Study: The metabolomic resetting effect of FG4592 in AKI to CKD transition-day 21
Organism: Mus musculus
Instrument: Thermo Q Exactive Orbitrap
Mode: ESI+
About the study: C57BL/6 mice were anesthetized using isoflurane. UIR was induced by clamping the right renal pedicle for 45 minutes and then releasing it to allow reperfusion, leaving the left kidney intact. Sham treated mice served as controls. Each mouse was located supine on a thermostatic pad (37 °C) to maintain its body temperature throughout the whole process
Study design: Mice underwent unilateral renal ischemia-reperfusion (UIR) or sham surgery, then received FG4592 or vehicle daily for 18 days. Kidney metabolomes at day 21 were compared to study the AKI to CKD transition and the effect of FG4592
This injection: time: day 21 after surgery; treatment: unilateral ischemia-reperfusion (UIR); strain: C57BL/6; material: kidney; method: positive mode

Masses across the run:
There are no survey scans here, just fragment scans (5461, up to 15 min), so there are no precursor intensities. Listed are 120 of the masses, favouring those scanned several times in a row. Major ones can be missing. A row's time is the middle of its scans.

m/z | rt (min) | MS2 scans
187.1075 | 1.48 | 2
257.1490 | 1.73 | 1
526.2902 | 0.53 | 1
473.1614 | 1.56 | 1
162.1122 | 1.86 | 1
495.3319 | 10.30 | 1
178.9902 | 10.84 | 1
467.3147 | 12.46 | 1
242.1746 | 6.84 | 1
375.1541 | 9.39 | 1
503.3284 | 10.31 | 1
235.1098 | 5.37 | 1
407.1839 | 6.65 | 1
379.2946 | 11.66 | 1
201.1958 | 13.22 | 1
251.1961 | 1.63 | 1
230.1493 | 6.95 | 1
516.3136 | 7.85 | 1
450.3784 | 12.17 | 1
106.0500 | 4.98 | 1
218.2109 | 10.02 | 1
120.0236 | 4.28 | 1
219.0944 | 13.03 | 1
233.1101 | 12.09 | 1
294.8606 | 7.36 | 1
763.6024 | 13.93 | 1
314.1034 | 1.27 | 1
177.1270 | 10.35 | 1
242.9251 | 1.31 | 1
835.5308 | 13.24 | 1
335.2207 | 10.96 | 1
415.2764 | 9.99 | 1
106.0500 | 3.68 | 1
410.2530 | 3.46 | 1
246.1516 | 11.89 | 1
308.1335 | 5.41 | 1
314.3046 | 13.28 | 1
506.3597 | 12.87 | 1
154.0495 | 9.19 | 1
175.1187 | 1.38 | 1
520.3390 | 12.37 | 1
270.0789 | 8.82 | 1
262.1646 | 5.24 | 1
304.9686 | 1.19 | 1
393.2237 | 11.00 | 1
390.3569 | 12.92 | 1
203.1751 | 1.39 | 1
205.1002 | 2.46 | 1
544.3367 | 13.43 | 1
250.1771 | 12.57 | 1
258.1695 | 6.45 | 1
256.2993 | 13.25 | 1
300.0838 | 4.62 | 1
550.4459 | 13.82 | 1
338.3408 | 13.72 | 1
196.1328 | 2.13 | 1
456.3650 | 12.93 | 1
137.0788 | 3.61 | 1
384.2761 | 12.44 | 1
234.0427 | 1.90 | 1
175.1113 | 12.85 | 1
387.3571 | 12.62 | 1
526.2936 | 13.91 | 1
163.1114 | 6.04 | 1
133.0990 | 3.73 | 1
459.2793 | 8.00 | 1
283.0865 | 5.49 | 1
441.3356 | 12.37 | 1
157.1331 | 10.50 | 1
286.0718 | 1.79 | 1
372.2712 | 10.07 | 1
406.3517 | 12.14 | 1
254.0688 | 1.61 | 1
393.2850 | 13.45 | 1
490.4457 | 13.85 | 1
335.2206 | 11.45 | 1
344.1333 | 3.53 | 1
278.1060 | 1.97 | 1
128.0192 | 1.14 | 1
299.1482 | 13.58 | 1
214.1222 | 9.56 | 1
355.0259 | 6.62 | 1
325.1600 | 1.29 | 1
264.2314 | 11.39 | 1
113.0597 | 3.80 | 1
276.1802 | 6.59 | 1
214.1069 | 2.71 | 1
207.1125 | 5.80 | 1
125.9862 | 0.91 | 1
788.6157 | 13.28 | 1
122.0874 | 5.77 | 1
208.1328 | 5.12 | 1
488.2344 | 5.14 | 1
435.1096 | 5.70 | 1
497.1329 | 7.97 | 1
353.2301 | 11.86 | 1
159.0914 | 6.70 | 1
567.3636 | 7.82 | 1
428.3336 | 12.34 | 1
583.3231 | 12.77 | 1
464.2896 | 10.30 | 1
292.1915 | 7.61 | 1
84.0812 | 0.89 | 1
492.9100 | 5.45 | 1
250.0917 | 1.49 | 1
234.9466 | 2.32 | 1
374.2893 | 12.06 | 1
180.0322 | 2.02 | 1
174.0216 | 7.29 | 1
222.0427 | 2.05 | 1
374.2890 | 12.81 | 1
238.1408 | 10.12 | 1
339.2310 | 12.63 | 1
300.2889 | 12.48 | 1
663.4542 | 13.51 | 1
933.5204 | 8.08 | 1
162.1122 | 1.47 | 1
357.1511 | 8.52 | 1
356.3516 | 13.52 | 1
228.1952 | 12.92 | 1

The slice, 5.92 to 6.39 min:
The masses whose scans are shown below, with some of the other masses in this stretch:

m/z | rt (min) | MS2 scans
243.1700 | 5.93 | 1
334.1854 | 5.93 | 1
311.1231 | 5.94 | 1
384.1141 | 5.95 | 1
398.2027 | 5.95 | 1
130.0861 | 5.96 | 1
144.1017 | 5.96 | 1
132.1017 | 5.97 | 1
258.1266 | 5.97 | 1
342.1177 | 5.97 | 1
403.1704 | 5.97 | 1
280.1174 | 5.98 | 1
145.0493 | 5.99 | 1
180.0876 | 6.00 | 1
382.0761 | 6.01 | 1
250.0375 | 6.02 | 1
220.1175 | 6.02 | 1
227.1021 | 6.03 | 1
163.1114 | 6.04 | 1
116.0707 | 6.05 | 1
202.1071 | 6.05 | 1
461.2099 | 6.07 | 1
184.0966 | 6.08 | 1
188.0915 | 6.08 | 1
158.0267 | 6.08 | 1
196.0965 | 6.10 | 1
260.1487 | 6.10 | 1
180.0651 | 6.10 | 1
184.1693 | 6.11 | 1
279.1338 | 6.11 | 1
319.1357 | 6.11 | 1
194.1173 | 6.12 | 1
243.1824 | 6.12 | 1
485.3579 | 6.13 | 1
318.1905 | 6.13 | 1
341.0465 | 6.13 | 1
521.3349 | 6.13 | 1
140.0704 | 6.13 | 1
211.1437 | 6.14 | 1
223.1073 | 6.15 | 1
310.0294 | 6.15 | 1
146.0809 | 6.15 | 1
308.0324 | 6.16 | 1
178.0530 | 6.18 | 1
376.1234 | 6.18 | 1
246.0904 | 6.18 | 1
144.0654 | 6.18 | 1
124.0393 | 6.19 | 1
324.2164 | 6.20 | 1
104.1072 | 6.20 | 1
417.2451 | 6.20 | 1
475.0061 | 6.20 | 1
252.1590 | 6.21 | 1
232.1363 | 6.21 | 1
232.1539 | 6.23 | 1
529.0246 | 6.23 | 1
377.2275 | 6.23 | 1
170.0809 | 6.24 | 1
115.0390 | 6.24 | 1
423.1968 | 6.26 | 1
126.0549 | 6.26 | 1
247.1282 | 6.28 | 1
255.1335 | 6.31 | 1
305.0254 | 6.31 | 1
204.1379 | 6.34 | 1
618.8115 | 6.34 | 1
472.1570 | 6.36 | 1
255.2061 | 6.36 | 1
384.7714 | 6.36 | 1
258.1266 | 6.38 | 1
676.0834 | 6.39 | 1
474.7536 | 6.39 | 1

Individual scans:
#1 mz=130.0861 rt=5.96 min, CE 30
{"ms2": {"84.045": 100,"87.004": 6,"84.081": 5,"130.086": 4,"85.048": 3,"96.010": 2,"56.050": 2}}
Composition C6H12NO2+; not identified further.

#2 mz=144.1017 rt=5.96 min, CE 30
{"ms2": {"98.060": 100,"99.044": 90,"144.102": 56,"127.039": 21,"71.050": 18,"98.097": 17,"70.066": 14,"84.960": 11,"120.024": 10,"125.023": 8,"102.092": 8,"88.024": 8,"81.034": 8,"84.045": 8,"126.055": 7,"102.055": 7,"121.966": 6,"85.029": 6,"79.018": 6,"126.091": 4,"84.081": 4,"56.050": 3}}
Composition C7H14NO2+; not identified further.

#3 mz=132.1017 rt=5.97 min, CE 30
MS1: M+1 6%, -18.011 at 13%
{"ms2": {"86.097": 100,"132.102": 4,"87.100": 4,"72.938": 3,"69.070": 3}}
C6H14NO2+; most likely C6H13NO2 as [M+H]+. No structure assigned.
Structure candidates for C6H13NO2 [M+H]+, most likely first: 0.30 Isoleucine, CCC(C)C(N)C(=O)O | 0.06 Leucine, CC(C)CC(N)C(=O)O | 0.64 something else

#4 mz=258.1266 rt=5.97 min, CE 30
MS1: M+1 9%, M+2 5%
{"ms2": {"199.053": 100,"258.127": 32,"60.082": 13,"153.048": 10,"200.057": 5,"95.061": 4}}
Level 4: C11H19N3O2S | [M+H]+.

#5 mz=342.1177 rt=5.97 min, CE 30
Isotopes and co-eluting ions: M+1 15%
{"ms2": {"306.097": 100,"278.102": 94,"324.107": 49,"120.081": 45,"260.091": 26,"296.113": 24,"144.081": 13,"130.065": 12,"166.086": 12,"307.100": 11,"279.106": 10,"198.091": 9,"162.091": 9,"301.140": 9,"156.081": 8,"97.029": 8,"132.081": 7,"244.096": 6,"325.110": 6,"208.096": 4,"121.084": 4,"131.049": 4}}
Peaks explained: 306.097 C15H16NO6+, 278.102 C14H16NO5+, 120.081 C8H10N+. C15H20NO8+; most likely C15H19NO8 as [M+H]+. No structure assigned.
Structure candidates for C15H19NO8 [M+H]+, most likely first: 0.15 O=C(O)C(Cc1ccccc1)NC(=O)C1OC(O)C(O)C(O)C1O (in silico) | 0.05 O=C(O)C(Cc1ccccc1)NCC(=O)C(O)C(O)C(O)C(=O)O | 0.80 something else

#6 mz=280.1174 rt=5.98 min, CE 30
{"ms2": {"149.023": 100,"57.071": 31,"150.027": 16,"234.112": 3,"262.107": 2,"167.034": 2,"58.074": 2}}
Composition C14H18NO5+; not identified further.

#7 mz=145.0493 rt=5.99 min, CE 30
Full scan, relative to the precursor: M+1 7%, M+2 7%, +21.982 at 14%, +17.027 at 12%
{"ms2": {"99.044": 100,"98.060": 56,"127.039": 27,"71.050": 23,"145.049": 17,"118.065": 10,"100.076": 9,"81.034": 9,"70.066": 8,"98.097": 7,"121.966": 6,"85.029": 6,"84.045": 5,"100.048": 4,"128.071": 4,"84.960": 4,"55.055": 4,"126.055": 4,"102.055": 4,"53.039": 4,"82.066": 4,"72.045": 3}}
Peaks explained: 127.039 C6H7O3+, 99.044 C5H7O2+, 85.029 C4H5O2+, 81.034 C5H5O+, 71.050 C4H7O+. Composition C6H9O4+; not identified further.

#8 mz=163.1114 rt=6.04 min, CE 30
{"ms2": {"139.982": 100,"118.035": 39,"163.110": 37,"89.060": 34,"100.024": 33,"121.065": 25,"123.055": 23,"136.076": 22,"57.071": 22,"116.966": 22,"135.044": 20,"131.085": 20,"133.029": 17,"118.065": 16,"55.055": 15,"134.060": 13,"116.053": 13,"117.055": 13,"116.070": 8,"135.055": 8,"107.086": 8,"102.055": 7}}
Tentative composition C11H15O+. This spectrum alone may not be enough to confirm it. The spectrum may be mixed.

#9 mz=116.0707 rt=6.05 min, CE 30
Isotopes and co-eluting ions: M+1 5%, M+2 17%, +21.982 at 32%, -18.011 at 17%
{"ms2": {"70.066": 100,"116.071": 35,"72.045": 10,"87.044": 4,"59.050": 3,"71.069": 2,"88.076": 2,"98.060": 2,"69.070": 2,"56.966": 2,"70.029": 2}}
Composition C5H10NO2+; not identified further. Possibly formed in the source.

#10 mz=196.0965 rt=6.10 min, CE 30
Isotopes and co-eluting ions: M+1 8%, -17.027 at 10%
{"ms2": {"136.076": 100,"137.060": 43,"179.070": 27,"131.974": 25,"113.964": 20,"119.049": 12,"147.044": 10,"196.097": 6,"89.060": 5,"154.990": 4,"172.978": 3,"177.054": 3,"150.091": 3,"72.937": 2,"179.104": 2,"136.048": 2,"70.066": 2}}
[M+H]+ of C10H13NO3; best candidate, uncertain: Tyrosine methyl ester, COC(=O)C(N)Cc1ccc(O)cc1.
Structure candidates for C10H13NO3 [M+H]+, most likely first: 0.55 Tyrosine methyl ester, COC(=O)C(N)Cc1ccc(O)cc1 | 0.03 methyl 2-amino-3-(2-hydroxyphenyl)propanoate, COC(=O)C(N)Cc1ccccc1O | 0.42 something else

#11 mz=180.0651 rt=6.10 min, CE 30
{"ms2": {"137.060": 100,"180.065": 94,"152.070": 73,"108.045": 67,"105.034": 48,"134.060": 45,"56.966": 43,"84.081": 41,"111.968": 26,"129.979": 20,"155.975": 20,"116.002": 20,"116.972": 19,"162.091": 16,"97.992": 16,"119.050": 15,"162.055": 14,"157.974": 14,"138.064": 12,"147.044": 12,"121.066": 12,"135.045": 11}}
Peaks explained: 152.070 C8H10NO2+, 137.060 C8H9O2+, 108.045 C6H6NO+, 105.034 C7H5O+. Composition C9H10NO3+; not identified further.
Structure candidates for C9H9NO3 [M+H]+, most likely first: 0.14 5,6-dihydroxy-3,4-dihydro-2H-isoquinolin-1-one, O=C1NCCc2c1ccc(O)c2O | 0.06 Adrenochrome, CN1CC(O)C2=CC(=O)C(=O)C=C21 | 0.06 O=C1NCCc2cc(O)c(O)cc21 | 0.74 something else

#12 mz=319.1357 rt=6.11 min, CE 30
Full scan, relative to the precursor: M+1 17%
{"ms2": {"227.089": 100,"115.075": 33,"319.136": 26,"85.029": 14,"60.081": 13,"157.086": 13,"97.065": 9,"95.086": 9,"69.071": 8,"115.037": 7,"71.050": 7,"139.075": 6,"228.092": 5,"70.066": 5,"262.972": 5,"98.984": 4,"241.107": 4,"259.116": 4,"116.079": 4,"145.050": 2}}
Tentative composition C12H24NaO8+.

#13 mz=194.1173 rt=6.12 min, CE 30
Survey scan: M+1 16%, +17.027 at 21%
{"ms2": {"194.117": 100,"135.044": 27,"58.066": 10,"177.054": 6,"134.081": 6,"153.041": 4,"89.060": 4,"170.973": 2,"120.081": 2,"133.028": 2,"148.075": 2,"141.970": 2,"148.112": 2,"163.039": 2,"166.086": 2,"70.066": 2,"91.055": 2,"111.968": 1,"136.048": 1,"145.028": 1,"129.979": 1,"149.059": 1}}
Composition C11H16NO2+; not identified further.

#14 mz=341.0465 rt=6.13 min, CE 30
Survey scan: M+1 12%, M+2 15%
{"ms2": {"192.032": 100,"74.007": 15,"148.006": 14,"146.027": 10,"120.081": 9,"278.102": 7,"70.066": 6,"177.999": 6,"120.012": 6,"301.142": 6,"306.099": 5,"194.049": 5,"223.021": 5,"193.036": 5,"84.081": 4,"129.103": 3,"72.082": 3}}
C10H17N2O7S2+; most likely C10H16N2O7S2 as [M+H]+. No structure assigned.
Structure candidates for C10H16N2O7S2 [M+H]+, most likely first: 0.12 CC(O)C(=O)NC(CSSCC(NC=O)C(=O)O)C(=O)O (in silico) | 0.88 something else

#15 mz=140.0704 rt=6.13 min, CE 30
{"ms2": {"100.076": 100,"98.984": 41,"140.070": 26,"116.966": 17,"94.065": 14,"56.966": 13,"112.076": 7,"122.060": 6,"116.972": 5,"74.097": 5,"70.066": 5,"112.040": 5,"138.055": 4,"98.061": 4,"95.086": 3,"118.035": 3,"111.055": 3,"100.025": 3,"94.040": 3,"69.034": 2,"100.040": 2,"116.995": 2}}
Composition C7H10NO2+; not identified further.

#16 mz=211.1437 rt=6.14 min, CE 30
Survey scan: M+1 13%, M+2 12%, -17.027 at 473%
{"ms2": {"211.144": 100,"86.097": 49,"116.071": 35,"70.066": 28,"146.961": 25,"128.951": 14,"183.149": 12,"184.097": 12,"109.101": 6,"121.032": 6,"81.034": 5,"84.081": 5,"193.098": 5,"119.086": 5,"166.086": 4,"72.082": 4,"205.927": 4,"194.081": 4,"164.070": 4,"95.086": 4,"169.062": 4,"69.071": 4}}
C11H19N2O2+; most likely C11H18N2O2 as [M+H]+. No structure assigned.
Structure candidates, most likely first: 0.10 Cyclo(proline-leucine), CC(C)CC1NC(=O)C2CCCN2C1=O as [M+H]+ | 0.05 H-Ile-Pro-OH, CCC(C)C(N)C(=O)N1CCCC1C(=O)O as [M+H-H2O]+ | 0.85 something else

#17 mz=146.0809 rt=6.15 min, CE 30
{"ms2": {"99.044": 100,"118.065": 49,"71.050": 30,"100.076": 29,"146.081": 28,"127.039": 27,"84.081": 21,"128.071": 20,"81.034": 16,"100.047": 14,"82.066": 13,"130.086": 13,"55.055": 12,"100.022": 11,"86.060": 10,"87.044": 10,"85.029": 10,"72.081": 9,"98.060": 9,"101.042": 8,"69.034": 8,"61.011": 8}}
Assigned ions: 99.044 C5H7O2+, 71.050 C4H7O+. Composition C6H12NO3+; not identified further.

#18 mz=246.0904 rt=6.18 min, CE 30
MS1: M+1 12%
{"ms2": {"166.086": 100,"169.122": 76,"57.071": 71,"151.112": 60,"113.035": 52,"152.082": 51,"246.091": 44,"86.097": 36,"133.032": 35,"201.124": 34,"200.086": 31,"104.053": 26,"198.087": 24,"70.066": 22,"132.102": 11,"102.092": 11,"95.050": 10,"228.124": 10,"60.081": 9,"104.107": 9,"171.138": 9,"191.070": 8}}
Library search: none. No confident formula. Losses from the precursor: CH2O2 to 200.086, CH4S to 198.087. Small ions: 152.082 C7H10N3O+, 151.112 C10H15O+, 132.102 C6H14NO2+, 113.035 C4H5N2O2+, 86.097 C5H12N+.

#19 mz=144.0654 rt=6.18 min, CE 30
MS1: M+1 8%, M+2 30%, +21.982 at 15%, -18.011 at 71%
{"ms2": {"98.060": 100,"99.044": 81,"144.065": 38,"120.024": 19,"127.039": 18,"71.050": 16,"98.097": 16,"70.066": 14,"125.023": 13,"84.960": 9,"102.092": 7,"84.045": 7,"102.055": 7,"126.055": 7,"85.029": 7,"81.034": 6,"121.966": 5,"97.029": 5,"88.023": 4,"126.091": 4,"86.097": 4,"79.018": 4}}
Peaks explained: 127.039 C6H7O3+, 99.044 C5H7O2+, 98.060 C5H8NO+, 84.045 C4H6NO+, 71.050 C4H7O+, 70.066 C4H8N+. Composition C6H10NO3+; not identified further.

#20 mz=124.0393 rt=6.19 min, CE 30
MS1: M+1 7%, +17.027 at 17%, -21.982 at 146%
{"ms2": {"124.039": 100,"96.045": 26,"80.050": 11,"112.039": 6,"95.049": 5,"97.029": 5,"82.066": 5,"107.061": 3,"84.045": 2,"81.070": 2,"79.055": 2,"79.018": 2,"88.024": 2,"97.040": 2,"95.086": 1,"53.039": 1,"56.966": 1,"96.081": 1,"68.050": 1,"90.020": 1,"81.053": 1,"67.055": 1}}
Composition C6H6NO2+; not identified further.

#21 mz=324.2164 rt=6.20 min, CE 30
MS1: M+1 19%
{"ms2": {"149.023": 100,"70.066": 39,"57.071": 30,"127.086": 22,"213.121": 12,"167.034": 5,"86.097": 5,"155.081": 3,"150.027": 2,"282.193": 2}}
Peaks explained: 167.034 C8H7O4+, 149.023 C8H5O3+, 57.071 C4H9+. Composition C18H30NO4+; not identified further.

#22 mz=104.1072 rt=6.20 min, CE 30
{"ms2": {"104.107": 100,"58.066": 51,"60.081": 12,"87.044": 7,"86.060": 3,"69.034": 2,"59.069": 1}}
Composition C5H14NO+; not identified further. Class: Organonitrogen compounds.

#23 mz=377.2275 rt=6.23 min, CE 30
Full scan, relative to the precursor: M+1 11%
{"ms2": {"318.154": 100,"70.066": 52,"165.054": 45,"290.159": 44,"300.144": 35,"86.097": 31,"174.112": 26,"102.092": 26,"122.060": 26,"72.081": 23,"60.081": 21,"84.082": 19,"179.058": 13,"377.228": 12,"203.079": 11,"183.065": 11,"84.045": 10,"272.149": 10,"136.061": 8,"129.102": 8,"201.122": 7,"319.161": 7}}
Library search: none. No confident formula. Losses from the precursor: C3H9N to 318.154. Small ions: 174.112 C8H16NO3+, 122.060 C7H8NO+, 102.092 C5H12NO+, 86.097 C5H12N+, 70.066 C4H8N+.

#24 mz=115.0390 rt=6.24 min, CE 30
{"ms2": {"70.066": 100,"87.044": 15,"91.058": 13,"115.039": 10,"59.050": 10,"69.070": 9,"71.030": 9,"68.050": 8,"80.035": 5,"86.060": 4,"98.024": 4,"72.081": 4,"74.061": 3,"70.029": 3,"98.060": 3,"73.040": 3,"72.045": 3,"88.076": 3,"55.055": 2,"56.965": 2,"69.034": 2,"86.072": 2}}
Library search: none. No confident formula. Small ions: 87.044 C4H7O2+. The spectrum may be mixed.

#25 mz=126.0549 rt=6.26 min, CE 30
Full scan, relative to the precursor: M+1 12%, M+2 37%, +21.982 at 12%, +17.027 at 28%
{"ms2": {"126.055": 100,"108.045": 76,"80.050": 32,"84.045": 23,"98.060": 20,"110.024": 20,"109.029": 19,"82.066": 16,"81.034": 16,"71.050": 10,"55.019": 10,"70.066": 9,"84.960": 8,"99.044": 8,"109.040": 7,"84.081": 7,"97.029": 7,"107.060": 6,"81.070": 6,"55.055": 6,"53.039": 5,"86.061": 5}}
Composition C6H8NO2+; not identified further.

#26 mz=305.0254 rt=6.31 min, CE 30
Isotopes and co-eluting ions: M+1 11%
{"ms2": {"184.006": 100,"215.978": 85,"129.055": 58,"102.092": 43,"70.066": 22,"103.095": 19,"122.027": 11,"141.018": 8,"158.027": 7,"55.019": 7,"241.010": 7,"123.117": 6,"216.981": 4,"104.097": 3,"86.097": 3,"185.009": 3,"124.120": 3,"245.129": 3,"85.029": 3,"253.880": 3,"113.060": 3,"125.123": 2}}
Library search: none. Formula candidates: C10H13N2O5S2+, score 0.61. Top candidate: [M+H]+ of C10H12N2O5S2. Under C10H13N2O5S2+: assigned ions: 215.978 C7H6NO3S2+, 184.006 C7H6NO3S+.

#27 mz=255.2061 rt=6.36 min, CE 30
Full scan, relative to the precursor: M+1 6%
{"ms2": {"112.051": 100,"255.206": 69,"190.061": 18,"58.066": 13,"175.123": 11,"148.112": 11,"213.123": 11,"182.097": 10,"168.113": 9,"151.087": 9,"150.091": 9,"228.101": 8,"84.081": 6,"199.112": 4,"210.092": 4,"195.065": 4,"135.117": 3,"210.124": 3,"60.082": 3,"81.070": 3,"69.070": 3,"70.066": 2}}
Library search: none. No confident formula. Small ions: 84.081 C5H10N+.

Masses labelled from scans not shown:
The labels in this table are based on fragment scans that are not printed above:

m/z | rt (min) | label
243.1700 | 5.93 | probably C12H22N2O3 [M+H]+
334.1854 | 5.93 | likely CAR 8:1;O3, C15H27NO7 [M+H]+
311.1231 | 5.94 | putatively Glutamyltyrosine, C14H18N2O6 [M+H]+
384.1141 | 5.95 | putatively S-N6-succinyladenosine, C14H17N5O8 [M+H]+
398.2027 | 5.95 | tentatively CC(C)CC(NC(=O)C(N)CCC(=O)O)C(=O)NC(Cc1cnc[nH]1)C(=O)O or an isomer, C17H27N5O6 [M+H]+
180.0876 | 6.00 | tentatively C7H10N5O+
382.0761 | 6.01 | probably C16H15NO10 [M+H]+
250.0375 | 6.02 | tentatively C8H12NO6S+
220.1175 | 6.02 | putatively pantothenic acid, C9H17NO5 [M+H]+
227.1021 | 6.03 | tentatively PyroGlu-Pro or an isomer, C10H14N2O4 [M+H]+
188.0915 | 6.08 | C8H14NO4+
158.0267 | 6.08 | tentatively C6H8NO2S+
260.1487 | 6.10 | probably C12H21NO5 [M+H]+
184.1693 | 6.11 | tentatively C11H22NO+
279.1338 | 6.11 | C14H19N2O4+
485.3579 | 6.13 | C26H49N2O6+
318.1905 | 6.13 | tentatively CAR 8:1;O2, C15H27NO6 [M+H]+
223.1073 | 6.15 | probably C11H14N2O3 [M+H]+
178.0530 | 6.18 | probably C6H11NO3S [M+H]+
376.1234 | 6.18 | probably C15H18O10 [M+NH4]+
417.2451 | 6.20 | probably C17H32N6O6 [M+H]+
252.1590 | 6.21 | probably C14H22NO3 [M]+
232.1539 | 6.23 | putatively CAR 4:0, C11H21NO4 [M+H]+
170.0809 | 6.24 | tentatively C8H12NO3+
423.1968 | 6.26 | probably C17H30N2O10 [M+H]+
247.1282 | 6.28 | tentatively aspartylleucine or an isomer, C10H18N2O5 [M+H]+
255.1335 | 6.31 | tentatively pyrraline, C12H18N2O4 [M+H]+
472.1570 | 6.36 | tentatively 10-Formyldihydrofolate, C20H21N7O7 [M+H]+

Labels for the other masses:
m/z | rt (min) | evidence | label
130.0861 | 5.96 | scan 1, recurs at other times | C6H12NO2+ (perhaps background, or a peak's tail)
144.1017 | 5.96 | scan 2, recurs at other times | C7H14NO2+ (perhaps background, or a peak's tail)
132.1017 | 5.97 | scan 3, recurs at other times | probably C6H13NO2 [M+H]+ (perhaps background, or a peak's tail)
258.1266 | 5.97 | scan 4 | probably C11H19N3O2S [M+H]+
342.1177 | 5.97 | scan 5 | probably C15H19NO8 [M+H]+
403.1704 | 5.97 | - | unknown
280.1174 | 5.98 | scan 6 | C14H18NO5+
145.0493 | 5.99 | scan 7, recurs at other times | C6H9O4+ (perhaps background, or a peak's tail)
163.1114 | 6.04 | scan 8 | tentatively C11H15O+ (the spectrum may be mixed)
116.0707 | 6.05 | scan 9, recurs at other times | C5H10NO2+ (perhaps background, or a peak's tail)
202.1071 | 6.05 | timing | probably [M+H-H2O]+ of the molecule that gives 220.1175 (putatively pantothenic acid)
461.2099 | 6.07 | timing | probably [2M+Na]+ of the molecule that gives 220.1175 (putatively pantothenic acid)
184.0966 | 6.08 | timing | probably [M+H-2H2O]+ of the molecule that gives 220.1175 (putatively pantothenic acid)
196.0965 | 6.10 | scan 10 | tentatively Tyrosine methyl ester, C10H13NO3 [M+H]+
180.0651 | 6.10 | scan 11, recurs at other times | C9H10NO3+ (perhaps background, or a peak's tail)
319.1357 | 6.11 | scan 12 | tentatively C12H24NaO8+
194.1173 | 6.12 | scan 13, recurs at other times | C11H16NO2+ (perhaps background, or a peak's tail)
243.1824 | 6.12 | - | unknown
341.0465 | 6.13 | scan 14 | probably C10H16N2O7S2 [M+H]+
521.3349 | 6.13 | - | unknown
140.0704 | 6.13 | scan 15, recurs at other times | C7H10NO2+ (perhaps background, or a peak's tail)
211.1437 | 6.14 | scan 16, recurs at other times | probably C11H18N2O2 [M+H]+ (perhaps background, or a peak's tail)
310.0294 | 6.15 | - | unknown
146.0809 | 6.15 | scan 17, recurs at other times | C6H12NO3+ (perhaps background, or a peak's tail)
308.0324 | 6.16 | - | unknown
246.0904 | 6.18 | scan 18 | unknown
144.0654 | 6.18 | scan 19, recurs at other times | C6H10NO3+ (perhaps background, or a peak's tail)
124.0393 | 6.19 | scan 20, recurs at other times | C6H6NO2+ (perhaps background, or a peak's tail)
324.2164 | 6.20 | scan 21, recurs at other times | C18H30NO4+ (perhaps background, or a peak's tail)
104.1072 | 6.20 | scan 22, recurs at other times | C5H14NO+ (perhaps background, or a peak's tail)
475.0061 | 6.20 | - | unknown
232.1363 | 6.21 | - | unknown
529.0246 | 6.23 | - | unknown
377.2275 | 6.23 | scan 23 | unknown
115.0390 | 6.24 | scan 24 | unknown
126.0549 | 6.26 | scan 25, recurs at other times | C6H8NO2+ (perhaps background, or a peak's tail)
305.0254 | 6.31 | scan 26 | unknown
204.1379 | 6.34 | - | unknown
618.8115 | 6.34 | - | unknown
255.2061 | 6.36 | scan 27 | unknown
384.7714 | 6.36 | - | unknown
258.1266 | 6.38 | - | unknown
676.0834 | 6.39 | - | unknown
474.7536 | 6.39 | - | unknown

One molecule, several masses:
- At 6.02 min, 4 masses probably come from one molecule, putatively pantothenic acid (C9H17NO5): 220.1175 [M+H]+, 202.1071 [M+H-H2O]+, 184.0966 [M+H-2H2O]+ and 461.2099 [2M+Na]+.